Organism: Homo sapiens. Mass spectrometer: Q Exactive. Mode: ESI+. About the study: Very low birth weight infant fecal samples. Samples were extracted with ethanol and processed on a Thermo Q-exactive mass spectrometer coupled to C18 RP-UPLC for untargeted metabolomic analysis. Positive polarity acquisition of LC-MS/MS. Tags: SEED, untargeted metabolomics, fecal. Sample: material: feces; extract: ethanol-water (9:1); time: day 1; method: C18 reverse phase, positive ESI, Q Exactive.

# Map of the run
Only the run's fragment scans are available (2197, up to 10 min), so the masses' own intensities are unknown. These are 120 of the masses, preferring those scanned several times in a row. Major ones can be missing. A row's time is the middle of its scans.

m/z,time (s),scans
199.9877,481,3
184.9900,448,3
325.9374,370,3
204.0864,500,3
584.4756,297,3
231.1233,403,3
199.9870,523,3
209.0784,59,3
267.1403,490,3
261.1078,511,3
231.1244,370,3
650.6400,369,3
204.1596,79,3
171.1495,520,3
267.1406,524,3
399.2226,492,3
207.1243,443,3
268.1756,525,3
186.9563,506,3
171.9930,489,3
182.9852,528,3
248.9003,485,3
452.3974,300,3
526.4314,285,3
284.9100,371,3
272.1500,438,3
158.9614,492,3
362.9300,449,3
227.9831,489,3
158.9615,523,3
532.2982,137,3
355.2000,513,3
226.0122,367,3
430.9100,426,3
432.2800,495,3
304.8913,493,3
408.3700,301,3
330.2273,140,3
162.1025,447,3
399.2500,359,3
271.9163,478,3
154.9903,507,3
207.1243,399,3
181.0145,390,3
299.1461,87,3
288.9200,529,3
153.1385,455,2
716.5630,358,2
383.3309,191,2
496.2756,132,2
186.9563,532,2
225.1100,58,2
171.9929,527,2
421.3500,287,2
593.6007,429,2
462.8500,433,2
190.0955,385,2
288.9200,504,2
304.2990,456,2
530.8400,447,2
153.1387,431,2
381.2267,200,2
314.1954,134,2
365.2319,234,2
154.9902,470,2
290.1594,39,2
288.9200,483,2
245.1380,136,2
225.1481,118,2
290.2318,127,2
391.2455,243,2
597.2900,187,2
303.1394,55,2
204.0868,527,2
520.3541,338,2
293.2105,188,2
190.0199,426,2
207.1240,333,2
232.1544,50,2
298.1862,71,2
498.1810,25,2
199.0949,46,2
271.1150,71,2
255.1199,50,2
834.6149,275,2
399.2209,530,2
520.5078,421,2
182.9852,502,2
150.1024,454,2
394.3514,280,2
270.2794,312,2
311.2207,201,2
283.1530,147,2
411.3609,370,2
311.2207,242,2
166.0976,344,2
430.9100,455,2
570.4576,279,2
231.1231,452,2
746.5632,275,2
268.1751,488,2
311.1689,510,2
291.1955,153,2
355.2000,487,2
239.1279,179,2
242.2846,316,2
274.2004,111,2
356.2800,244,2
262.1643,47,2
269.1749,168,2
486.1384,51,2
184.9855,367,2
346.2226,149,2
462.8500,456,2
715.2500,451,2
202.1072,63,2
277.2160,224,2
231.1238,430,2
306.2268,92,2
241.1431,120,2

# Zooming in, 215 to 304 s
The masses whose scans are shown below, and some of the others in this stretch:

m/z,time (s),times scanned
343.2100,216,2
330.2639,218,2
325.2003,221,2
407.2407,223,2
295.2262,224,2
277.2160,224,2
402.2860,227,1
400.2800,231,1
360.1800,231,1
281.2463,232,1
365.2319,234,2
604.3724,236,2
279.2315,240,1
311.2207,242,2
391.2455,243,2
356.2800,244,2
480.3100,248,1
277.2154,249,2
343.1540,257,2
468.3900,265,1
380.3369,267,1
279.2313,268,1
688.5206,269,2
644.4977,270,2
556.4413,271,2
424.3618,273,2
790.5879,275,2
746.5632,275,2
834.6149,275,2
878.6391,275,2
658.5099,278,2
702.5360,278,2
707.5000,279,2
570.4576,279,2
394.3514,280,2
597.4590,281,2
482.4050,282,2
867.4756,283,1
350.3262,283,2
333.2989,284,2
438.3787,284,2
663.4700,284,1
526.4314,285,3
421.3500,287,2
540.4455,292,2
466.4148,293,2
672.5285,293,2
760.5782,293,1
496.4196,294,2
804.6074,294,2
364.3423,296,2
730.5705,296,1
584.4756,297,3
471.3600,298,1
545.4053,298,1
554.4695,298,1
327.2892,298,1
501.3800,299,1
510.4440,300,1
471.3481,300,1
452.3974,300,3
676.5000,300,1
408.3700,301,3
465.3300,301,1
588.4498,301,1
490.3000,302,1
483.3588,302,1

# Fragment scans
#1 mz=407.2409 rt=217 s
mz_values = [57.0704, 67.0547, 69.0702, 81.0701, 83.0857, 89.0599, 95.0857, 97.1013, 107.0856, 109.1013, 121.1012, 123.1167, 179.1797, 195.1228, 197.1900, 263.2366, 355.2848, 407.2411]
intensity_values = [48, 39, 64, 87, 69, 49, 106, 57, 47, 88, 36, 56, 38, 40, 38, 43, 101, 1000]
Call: Ion formula probably C21H36NaO6+. Confidence 0.64.
Peak formulas, by exact mass:
- 407.2411 C21H36NaO6+ precursor
- 263.2366 C18H31O+
- 197.1900 C13H25O+
- 195.1228 C8H19O5+
- 179.1797 C13H23+
- 123.1167 C9H15+
- 121.1012 C9H13+
- 109.1013 C8H13+
- 107.0856 C8H11+
- 97.1013 C7H13+
- 95.0857 C7H11+
- 83.0857 C6H11+
- 81.0701 C6H9+
- 69.0702 C5H9+
- 67.0547 C5H7+
- 57.0704 C4H9+

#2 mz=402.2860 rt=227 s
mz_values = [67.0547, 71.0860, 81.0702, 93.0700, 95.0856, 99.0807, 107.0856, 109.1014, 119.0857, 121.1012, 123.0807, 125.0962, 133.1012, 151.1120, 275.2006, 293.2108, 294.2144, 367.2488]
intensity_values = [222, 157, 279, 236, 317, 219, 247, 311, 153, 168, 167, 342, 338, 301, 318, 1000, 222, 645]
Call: Tentatively the lipid MG 18:3;O2 (C21H36O6, [M+NH4]+). Confidence 0.50.
Peak formulas, by exact mass:
- 367.2488 C21H35O5+ loss of H2O + NH3
- 293.2108 C18H29O3+
- 275.2006 C18H27O2+
- 151.1120 C10H15O+
- 133.1012 C10H13+
- 125.0962 C8H13O+
- 123.0807 C8H11O+
- 121.1012 C9H13+
- 119.0857 C9H11+
- 109.1014 C8H13+
- 107.0856 C8H11+
- 99.0807 C6H11O+
- 95.0856 C7H11+
- 93.0700 C7H9+
- 81.0702 C6H9+
- 71.0860 C5H11+
- 67.0547 C5H7+

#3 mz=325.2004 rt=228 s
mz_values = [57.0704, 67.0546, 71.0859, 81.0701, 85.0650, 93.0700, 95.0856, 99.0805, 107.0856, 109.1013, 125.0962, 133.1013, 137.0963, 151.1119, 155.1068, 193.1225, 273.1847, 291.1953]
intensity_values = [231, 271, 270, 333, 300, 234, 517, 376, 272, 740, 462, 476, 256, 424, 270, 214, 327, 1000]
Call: Ion formula probably C18H29O5+. Confidence 0.85.
Peak formulas, by exact mass:
- 193.1225 C12H17O2+
- 155.1068 C9H15O2+
- 151.1119 C10H15O+
- 137.0963 C9H13O+
- 133.1013 C10H13+
- 125.0962 C8H13O+
- 109.1013 C8H13+
- 107.0856 C8H11+
- 99.0805 C6H11O+
- 95.0856 C7H11+
- 93.0700 C7H9+
- 85.0650 C5H9O+
- 81.0701 C6H9+
- 71.0859 C5H11+
- 67.0546 C5H7+
- 57.0704 C4H9+

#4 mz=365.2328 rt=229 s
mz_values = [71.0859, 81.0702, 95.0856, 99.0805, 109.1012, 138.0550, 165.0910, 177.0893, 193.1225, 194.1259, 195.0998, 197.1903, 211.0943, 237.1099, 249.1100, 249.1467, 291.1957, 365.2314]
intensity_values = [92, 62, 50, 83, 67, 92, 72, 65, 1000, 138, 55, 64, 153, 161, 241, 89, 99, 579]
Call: Ion formula probably C21H33O5+. This scan alone may not settle the call. Confidence 0.74.
Peak formulas, by exact mass:
- 365.2314 C21H33O5+ precursor
- 291.1957 C18H27O3+ loss of C3H6O2
- 197.1903 C13H25O+
- 193.1225 C12H17O2+
- 165.0910 C10H13O2+
- 109.1012 C8H13+
- 99.0805 C6H11O+
- 95.0856 C7H11+
- 81.0702 C6H9+
- 71.0859 C5H11+

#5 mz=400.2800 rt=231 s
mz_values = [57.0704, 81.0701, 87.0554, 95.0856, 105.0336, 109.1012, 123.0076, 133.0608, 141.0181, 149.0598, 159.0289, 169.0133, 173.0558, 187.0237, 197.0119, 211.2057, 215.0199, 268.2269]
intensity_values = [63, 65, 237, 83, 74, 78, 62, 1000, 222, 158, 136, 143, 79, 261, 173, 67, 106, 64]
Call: Ion C20H38N3O5+, likely [M+H]+ of C20H37N3O5; structure open. Confidence 0.94. Likely class: Carboxylic acids and derivatives.
Possible structures for C20H37N3O5 [M+H]+ (probability):
- CCCCCCCCCCCCCC(=O)NCC(=O)NC(CC(N)=O)C(=O)O (0.44)
- something else (0.56)
Peak formulas, by exact mass:
- 268.2269 C16H30NO2+
- 211.2057 C14H27O+
- 173.0558 C6H9N2O4+
- 169.0133 C7H5O5+
- 159.0289 C6H7O5+
- 149.0598 C9H9O2+
- 141.0181 C6H5O4+
- 133.0608 C4H9N2O3+
- 109.1012 C8H13+
- 105.0336 C7H5O+
- 95.0856 C7H11+
- 87.0554 C3H7N2O+
- 81.0701 C6H9+
- 57.0704 C4H9+

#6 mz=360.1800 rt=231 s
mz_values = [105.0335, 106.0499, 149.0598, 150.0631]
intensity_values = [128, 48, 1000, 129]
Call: Ion formula probably C20H26NO5+. Confidence 0.53.
Peak formulas, by exact mass:
- 149.0598 C9H9O2+
- 106.0499 C3H8NO3+
- 105.0335 C7H5O+

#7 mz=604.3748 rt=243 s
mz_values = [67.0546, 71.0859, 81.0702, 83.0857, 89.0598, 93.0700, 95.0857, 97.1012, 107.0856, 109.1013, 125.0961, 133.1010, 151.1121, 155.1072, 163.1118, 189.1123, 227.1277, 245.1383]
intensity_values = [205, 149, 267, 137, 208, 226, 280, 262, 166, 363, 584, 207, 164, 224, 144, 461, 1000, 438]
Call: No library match. No confident formula. Small ions: 155.1072 C9H15O2+, 133.1010 C10H13+, 109.1013 C8H13+, 107.0856 C8H11+, 97.1012 C7H13+, 95.0857 C7H11+, 93.0700 C7H9+, 89.0598 C4H9O2+, 83.0857 C6H11+, 81.0702 C6H9+, 71.0859 C5H11+, 67.0546 C5H7+.

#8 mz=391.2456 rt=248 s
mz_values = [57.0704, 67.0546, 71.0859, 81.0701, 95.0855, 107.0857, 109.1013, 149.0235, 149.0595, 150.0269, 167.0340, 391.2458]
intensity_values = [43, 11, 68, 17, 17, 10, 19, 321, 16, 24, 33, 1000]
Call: Ion C21H36NaO5+, likely [M+Na]+ of C21H36O5; structure open. This scan alone may not settle the call. Confidence 0.88.
Peak formulas, by exact mass:
- 391.2458 C21H36NaO5+ precursor
- 167.0340 C8H7O4+
- 149.0595 C9H9O2+
- 149.0235 C8H5O3+
- 109.1013 C8H13+
- 95.0855 C7H11+
- 81.0701 C6H9+
- 71.0859 C5H11+
- 57.0704 C4H9+

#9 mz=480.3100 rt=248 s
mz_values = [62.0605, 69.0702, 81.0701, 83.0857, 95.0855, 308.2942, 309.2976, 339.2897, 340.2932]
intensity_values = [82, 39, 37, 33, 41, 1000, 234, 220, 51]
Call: Lipid LPE 18:1 (C23H46NO7P, [M+H]+); chains and positions are not fixed. Confidence 0.91.
Peak formulas, by exact mass:
- 339.2897 C21H39O3+
- 308.2942 C20H38NO+
- 95.0855 C7H11+
- 62.0605 C2H8NO+

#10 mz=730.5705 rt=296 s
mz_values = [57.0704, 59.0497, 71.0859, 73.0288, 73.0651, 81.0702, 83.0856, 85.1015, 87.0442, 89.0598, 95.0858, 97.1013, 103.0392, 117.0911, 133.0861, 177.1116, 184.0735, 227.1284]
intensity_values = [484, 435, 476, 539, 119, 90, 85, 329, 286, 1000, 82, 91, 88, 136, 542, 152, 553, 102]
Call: Formula only (level 4): ion C41H81NO7P+; adduct uncertain.
Peak formulas, by exact mass:
- 227.1284 C12H19O4+
- 184.0735 C5H15NO4P+
- 117.0911 C6H13O2+
- 103.0392 C4H7O3+
- 97.1013 C7H13+
- 95.0858 C7H11+
- 87.0442 C4H7O2+
- 85.1015 C6H13+
- 83.0856 C6H11+
- 81.0702 C6H9+
- 73.0651 C4H9O+
- 73.0288 C3H5O2+
- 71.0859 C5H11+
- 59.0497 C3H7O+
- 57.0704 C4H9+

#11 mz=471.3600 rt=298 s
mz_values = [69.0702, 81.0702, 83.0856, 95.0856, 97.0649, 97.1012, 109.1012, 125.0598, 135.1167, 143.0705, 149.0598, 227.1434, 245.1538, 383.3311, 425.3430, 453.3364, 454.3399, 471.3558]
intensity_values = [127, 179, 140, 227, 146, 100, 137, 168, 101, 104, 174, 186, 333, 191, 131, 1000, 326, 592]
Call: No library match. No confident formula. Small ions: 135.1167 C10H15+, 109.1012 C8H13+, 97.1012 C7H13+, 95.0856 C7H11+, 83.0856 C6H11+, 81.0702 C6H9+, 69.0702 C5H9+.

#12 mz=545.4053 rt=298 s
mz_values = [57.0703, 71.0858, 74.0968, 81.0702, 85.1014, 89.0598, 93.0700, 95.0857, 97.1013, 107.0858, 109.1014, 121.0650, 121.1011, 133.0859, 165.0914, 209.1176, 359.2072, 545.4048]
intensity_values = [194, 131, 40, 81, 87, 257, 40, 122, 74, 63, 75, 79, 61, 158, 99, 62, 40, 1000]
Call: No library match. No confident formula. Small ions: 121.1011 C9H13+, 109.1014 C8H13+, 107.0858 C8H11+, 97.1013 C7H13+, 95.0857 C7H11+, 93.0700 C7H9+, 89.0598 C4H9O2+, 85.1014 C6H13+, 81.0702 C6H9+, 74.0968 C4H12N+, 71.0858 C5H11+, 57.0703 C4H9+.

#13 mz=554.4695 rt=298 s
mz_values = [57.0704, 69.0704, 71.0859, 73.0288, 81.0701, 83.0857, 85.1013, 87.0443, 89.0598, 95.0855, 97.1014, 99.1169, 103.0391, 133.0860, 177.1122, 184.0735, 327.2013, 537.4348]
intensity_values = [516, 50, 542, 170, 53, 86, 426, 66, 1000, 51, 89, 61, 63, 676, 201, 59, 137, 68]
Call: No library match. No confident formula. Small ions: 103.0391 C4H7O3+, 99.1169 C7H15+, 97.1014 C7H13+, 95.0855 C7H11+, 89.0598 C4H9O2+, 87.0443 C4H7O2+, 85.1013 C6H13+, 83.0857 C6H11+, 81.0701 C6H9+, 73.0288 C3H5O2+, 71.0859 C5H11+, 57.0704 C4H9+.

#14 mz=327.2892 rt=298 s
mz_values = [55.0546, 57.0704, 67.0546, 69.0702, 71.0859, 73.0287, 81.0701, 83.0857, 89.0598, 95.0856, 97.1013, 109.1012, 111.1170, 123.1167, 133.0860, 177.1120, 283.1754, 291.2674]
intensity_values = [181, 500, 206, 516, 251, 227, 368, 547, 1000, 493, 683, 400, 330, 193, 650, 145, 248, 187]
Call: Tentatively the lipid FA 20:1;O (C20H38O3, [M+H]+). Confidence 0.53.
Peak formulas, by exact mass:
- 291.2674 C20H35O+ loss of 2 H2O
- 123.1167 C9H15+
- 111.1170 C8H15+
- 109.1012 C8H13+
- 97.1013 C7H13+
- 95.0856 C7H11+
- 83.0857 C6H11+
- 81.0701 C6H9+
- 73.0287 C3H5O2+
- 71.0859 C5H11+
- 69.0702 C5H9+
- 67.0546 C5H7+
- 57.0704 C4H9+
- 55.0546 C4H7+

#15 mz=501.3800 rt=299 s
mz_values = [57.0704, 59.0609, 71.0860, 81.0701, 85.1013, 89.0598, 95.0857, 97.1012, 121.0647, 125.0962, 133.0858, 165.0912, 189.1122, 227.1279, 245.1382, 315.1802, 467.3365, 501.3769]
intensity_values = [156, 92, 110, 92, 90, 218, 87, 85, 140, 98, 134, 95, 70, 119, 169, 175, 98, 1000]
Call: Ion formula probably C26H54NaO7+. This ion alone may not settle the call. Confidence 0.65.
Peak formulas, by exact mass:
- 501.3769 C26H54NaO7+ precursor
- 245.1382 C12H21O5+
- 227.1279 C12H19O4+
- 189.1122 C9H17O4+
- 165.0912 C10H13O2+
- 125.0962 C8H13O+
- 121.0647 C8H9O+
- 97.1012 C7H13+
- 95.0857 C7H11+
- 85.1013 C6H13+
- 81.0701 C6H9+
- 71.0860 C5H11+
- 57.0704 C4H9+

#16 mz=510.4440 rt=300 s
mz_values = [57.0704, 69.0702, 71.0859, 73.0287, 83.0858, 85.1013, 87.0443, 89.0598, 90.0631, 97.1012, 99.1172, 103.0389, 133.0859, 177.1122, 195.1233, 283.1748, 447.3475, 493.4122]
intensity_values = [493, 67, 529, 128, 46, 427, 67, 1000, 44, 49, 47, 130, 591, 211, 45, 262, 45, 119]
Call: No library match. No confident formula. Small ions: 103.0389 C4H7O3+, 89.0598 C4H9O2+, 87.0443 C4H7O2+, 85.1013 C6H13+, 73.0287 C3H5O2+, 71.0859 C5H11+, 69.0702 C5H9+, 57.0704 C4H9+.

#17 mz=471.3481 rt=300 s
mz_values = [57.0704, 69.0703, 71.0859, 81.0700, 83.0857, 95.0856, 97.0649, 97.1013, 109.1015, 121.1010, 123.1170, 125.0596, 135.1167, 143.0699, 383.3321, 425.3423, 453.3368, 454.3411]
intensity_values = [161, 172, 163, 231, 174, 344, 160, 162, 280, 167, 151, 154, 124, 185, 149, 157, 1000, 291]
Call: The ion is C30H47O4+. Confidence 0.95. Likely class: Prenol lipids. This scan alone may not settle the call.
Peak formulas, by exact mass:
- 453.3368 C30H45O3+ loss of H2O
- 425.3423 C29H45O2+ loss of CH2O2
- 383.3321 C27H43O+ loss of C3H4O3
- 143.0699 C7H11O3+
- 135.1167 C10H15+
- 125.0596 C7H9O2+
- 123.1170 C9H15+
- 121.1010 C9H13+
- 109.1015 C8H13+
- 97.1013 C7H13+
- 97.0649 C6H9O+
- 95.0856 C7H11+
- 83.0857 C6H11+
- 81.0700 C6H9+
- 71.0859 C5H11+
- 69.0703 C5H9+
- 57.0704 C4H9+

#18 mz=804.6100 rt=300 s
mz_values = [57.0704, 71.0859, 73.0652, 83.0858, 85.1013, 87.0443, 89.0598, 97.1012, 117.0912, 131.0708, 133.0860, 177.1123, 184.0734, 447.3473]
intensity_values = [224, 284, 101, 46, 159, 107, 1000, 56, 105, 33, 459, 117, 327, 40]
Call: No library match. No confident formula. Small ions: 97.1012 C7H13+, 89.0598 C4H9O2+, 87.0443 C4H7O2+, 85.1013 C6H13+, 73.0652 C4H9O+, 71.0859 C5H11+, 57.0704 C4H9+.

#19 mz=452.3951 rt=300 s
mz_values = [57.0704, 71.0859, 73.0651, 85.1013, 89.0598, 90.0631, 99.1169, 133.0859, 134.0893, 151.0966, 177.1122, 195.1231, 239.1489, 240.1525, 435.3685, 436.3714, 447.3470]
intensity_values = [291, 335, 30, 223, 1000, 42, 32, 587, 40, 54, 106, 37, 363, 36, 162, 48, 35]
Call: Tentatively CCCCCCCCCCCCCCOCCOCCOCCOCCOCCO or a related isomer (C24H50O6, [M+NH4]+). Confidence 0.55. Likely class: Organooxygen compounds.
Peak formulas, by exact mass:
- 435.3685 C24H51O6+ loss of NH3
- 239.1489 C10H23O6+
- 151.0966 C6H15O4+
- 85.1013 C6H13+
- 71.0859 C5H11+
- 57.0704 C4H9+

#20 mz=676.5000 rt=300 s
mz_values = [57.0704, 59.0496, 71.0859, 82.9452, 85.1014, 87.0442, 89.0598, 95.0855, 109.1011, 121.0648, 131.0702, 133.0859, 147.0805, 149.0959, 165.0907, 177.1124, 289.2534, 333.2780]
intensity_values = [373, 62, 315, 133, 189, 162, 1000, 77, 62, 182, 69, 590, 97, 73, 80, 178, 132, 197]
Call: Tentatively CCCCCCCCCCCCc1ccc(OCCOCCOCCOCCOCCOCCOCCOCCOCCO)cc1 or a related isomer (C36H66O10, [M+NH4]+). Confidence 0.53. Likely class: Phenol ethers.
Possible structures for C36H66O10 [M+NH4]+ (probability):
- CCCCCCCCCCCCc1ccc(OCCOCCOCCOCCOCCOCCOCCOCCOCCO)cc1 (0.31)
- something else (0.69)
Peak formulas, by exact mass:
- 333.2780 C22H37O2+
- 289.2534 C20H33O+
- 165.0907 C10H13O2+
- 149.0959 C10H13O+
- 147.0805 C10H11O+
- 131.0702 C6H11O3+
- 121.0648 C8H9O+
- 109.1011 C8H13+
- 95.0855 C7H11+
- 87.0442 C4H7O2+
- 85.1014 C6H13+
- 71.0859 C5H11+
- 59.0496 C3H7O+
- 57.0704 C4H9+

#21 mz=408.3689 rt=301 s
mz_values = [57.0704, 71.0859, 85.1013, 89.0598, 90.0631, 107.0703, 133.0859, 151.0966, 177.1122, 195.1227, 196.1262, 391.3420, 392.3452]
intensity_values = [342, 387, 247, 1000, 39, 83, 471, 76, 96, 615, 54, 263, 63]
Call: Tentatively 2-[2-[2-(2-tetradecoxyethoxy)ethoxy]ethoxy]ethanol, CCCCCCCCCCCCCCOCCOCCOCCOCCO or a related isomer (C22H46O5, [M+NH4]+). Confidence 0.69. Likely class: Organooxygen compounds.
Peak formulas, by exact mass:
- 391.3420 C22H47O5+ loss of NH3
- 195.1227 C8H19O5+
- 151.0966 C6H15O4+
- 107.0703 C4H11O3+
- 85.1013 C6H13+
- 71.0859 C5H11+
- 57.0704 C4H9+

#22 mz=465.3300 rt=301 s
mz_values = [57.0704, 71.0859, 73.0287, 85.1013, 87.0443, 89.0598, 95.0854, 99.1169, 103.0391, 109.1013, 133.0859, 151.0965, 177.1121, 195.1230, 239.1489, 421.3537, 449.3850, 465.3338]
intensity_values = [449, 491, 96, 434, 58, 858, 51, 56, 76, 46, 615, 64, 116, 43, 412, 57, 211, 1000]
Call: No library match. No confident formula. Small ions: 109.1013 C8H13+, 103.0391 C4H7O3+, 99.1169 C7H15+, 95.0854 C7H11+, 89.0598 C4H9O2+, 87.0443 C4H7O2+, 85.1013 C6H13+, 73.0287 C3H5O2+, 71.0859 C5H11+, 57.0704 C4H9+.

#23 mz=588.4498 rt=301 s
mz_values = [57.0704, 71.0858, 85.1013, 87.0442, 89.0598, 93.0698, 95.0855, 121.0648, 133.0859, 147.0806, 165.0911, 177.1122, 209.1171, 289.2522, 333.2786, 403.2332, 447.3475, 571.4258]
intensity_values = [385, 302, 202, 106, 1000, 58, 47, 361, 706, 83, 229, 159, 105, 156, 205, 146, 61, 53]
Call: Tentatively CCCCCCCCCCCCc1ccc(OCCOCCOCCOCCOCCOCCOCCO)cc1 or a related isomer (C32H58O8, [M+NH4]+). Confidence 0.52.
Possible structures for C32H58O8 [M+NH4]+ (probability):
- CCCCCCCCCCCCc1ccc(OCCOCCOCCOCCOCCOCCOCCO)cc1 (0.09)
- CCCCCCCCCCC(C)c1ccc(OCCOCCOCCOCCOCCOCCOCCO)cc1 (in silico) (0.03)
- something else (0.88)
Peak formulas, by exact mass:
- 403.2332 C20H35O8+
- 289.2522 C20H33O+
- 209.1171 C12H17O3+
- 165.0911 C10H13O2+
- 147.0806 C10H11O+
- 121.0648 C8H9O+
- 95.0855 C7H11+
- 93.0698 C7H9+
- 87.0442 C4H7O2+
- 85.1013 C6H13+
- 71.0858 C5H11+
- 57.0704 C4H9+

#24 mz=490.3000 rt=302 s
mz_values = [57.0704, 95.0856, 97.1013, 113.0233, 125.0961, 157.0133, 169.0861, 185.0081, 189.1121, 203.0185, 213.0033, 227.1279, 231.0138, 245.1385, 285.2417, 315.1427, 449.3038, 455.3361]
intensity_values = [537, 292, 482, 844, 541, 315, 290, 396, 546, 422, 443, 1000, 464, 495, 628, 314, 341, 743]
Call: Ion formula probably C24H44NO9+. Confidence 0.66.
Peak formulas, by exact mass:
- 315.1427 C15H23O7+
- 285.2417 C17H33O3+
- 245.1385 C12H21O5+
- 231.0138 C8H7O8+
- 227.1279 C12H19O4+
- 213.0033 C8H5O7+
- 203.0185 C7H7O7+
- 189.1121 C9H17O4+
- 185.0081 C7H5O6+
- 169.0861 C9H13O3+
- 157.0133 C6H5O5+
- 125.0961 C8H13O+
- 113.0233 C5H5O3+
- 97.1013 C7H13+
- 95.0856 C7H11+
- 57.0704 C4H9+

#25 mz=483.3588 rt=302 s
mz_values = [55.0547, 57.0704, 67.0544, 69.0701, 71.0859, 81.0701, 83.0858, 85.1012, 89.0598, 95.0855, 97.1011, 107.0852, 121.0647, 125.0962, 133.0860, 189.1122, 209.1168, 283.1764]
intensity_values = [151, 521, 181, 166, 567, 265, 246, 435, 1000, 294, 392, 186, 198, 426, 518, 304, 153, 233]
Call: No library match. No confident formula. Small ions: 107.0852 C8H11+, 97.1011 C7H13+, 95.0855 C7H11+, 89.0598 C4H9O2+, 85.1012 C6H13+, 83.0858 C6H11+, 81.0701 C6H9+, 71.0859 C5H11+, 69.0701 C5H9+, 67.0544 C5H7+, 57.0704 C4H9+, 55.0547 C4H7+.

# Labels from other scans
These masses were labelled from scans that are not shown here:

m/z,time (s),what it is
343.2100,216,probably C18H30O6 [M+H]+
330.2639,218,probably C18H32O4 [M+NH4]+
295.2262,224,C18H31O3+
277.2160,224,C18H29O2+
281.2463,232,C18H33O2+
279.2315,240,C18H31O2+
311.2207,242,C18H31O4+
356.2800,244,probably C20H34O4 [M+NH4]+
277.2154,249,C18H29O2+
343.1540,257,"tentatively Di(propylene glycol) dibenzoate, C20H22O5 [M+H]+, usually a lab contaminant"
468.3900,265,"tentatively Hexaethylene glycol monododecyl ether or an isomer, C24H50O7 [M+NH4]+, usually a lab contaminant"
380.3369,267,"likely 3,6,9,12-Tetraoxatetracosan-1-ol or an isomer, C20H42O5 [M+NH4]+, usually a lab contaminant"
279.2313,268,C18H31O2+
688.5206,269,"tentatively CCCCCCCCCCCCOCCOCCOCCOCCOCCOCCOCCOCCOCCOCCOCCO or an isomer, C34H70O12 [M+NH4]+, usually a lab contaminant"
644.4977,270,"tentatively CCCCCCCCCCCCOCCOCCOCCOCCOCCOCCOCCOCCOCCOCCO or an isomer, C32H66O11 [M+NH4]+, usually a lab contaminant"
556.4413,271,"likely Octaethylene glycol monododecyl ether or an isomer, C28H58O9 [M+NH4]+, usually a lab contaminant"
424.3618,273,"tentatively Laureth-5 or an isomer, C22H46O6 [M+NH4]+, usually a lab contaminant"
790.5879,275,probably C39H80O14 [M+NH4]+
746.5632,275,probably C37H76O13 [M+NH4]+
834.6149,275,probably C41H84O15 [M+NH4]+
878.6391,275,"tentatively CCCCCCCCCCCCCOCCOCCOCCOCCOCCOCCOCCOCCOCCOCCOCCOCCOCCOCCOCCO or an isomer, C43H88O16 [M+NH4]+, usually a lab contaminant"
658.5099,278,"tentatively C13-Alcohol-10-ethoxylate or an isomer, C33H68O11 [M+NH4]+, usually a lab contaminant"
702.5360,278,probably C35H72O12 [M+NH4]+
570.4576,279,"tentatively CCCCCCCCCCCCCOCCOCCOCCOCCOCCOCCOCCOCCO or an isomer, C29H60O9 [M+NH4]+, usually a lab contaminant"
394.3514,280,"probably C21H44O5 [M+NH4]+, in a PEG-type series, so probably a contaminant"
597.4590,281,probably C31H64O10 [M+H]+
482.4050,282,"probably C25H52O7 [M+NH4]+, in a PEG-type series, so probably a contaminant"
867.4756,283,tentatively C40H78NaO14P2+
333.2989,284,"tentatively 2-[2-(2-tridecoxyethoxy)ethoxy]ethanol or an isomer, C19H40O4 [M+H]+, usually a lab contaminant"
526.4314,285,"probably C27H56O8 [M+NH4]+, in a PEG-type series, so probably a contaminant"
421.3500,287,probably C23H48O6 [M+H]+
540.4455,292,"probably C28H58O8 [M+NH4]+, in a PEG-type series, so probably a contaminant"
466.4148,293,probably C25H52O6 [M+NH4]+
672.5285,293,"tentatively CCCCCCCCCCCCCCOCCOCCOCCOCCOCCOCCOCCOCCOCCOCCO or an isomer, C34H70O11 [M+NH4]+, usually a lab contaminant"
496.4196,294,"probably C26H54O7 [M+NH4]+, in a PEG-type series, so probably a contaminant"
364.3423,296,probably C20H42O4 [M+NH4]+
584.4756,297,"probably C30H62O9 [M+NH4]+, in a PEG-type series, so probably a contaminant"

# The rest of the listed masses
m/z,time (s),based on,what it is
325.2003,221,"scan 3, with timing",probably [M+H-H2O]+ of the molecule that gives 343.2100 (C18H30O6)
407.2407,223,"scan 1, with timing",probably [M+Na]+ of the molecule that gives 402.2860 (tentatively MG 18:3;O2)
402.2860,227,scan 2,"tentatively MG 18:3;O2, C21H36O6 [M+NH4]+"
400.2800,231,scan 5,probably C20H37N3O5 [M+H]+
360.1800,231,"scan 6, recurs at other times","tentatively C20H26NO5+ (perhaps background, or a peak's tail)"
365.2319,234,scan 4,tentatively C21H33O5+
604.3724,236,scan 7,unknown
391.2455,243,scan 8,probably C21H36O5 [M+Na]+
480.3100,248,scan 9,"LPE 18:1, C23H46NO7P [M+H]+"
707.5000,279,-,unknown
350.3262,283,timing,"probably [M+NH4]+ of the molecule that gives 333.2989 (tentatively 2-[2-(2-tridecoxyethoxy)ethoxy]ethanol or an isomer), usually a lab contaminant"
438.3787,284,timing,probably [M+NH4]+ of the molecule that gives 421.3500 (C23H48O6)
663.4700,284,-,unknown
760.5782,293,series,"likely a PEG-type polymer or detergent, one of a series 44.026 Da apart in neutral mass"
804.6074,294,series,"likely a PEG-type polymer or detergent, one of a series 44.026 Da apart in neutral mass"
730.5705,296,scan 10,C41H81NO7P+
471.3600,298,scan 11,unknown
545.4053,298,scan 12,unknown
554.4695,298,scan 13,unknown
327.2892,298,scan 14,"tentatively FA 20:1;O, C20H38O3 [M+H]+"
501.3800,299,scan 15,tentatively C26H54NaO7+
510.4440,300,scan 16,unknown
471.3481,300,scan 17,probably C30H47O4+
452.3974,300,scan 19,"tentatively CCCCCCCCCCCCCCOCCOCCOCCOCCOCCO or an isomer, C24H50O6 [M+NH4]+, usually a lab contaminant"
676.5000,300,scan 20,"tentatively CCCCCCCCCCCCc1ccc(OCCOCCOCCOCCOCCOCCOCCOCCOCCO)cc1 or an isomer, C36H66O10 [M+NH4]+, usually a lab contaminant"
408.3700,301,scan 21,"tentatively 2-[2-[2-(2-tetradecoxyethoxy)ethoxy]ethoxy]ethanol or an isomer, C22H46O5 [M+NH4]+, usually a lab contaminant"
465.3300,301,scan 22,unknown
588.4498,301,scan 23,"tentatively CCCCCCCCCCCCc1ccc(OCCOCCOCCOCCOCCOCCOCCO)cc1 or an isomer, C32H58O8 [M+NH4]+, usually a lab contaminant"
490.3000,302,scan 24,tentatively C24H44NO9+
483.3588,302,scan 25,unknown

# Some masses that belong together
- At 216 s, 2 masses probably come from one molecule, C18H30O6: 343.2100 [M+H]+ and 325.2003 [M+H-H2O]+.
- At 227 s, 2 masses probably come from one molecule, tentatively MG 18:3;O2 (C21H36O6): 402.2860 [M+NH4]+ and 407.2407 [M+Na]+.
- At 284 s, 2 masses probably come from one molecule, tentatively 2-[2-(2-tridecoxyethoxy)ethoxy]ethanol or an isomer (C19H40O4), usually a lab contaminant: 333.2989 [M+H]+ and 350.3262 [M+NH4]+.
- At 287 s, 2 masses probably come from one molecule, C23H48O6: 421.3500 [M+H]+ and 438.3787 [M+NH4]+.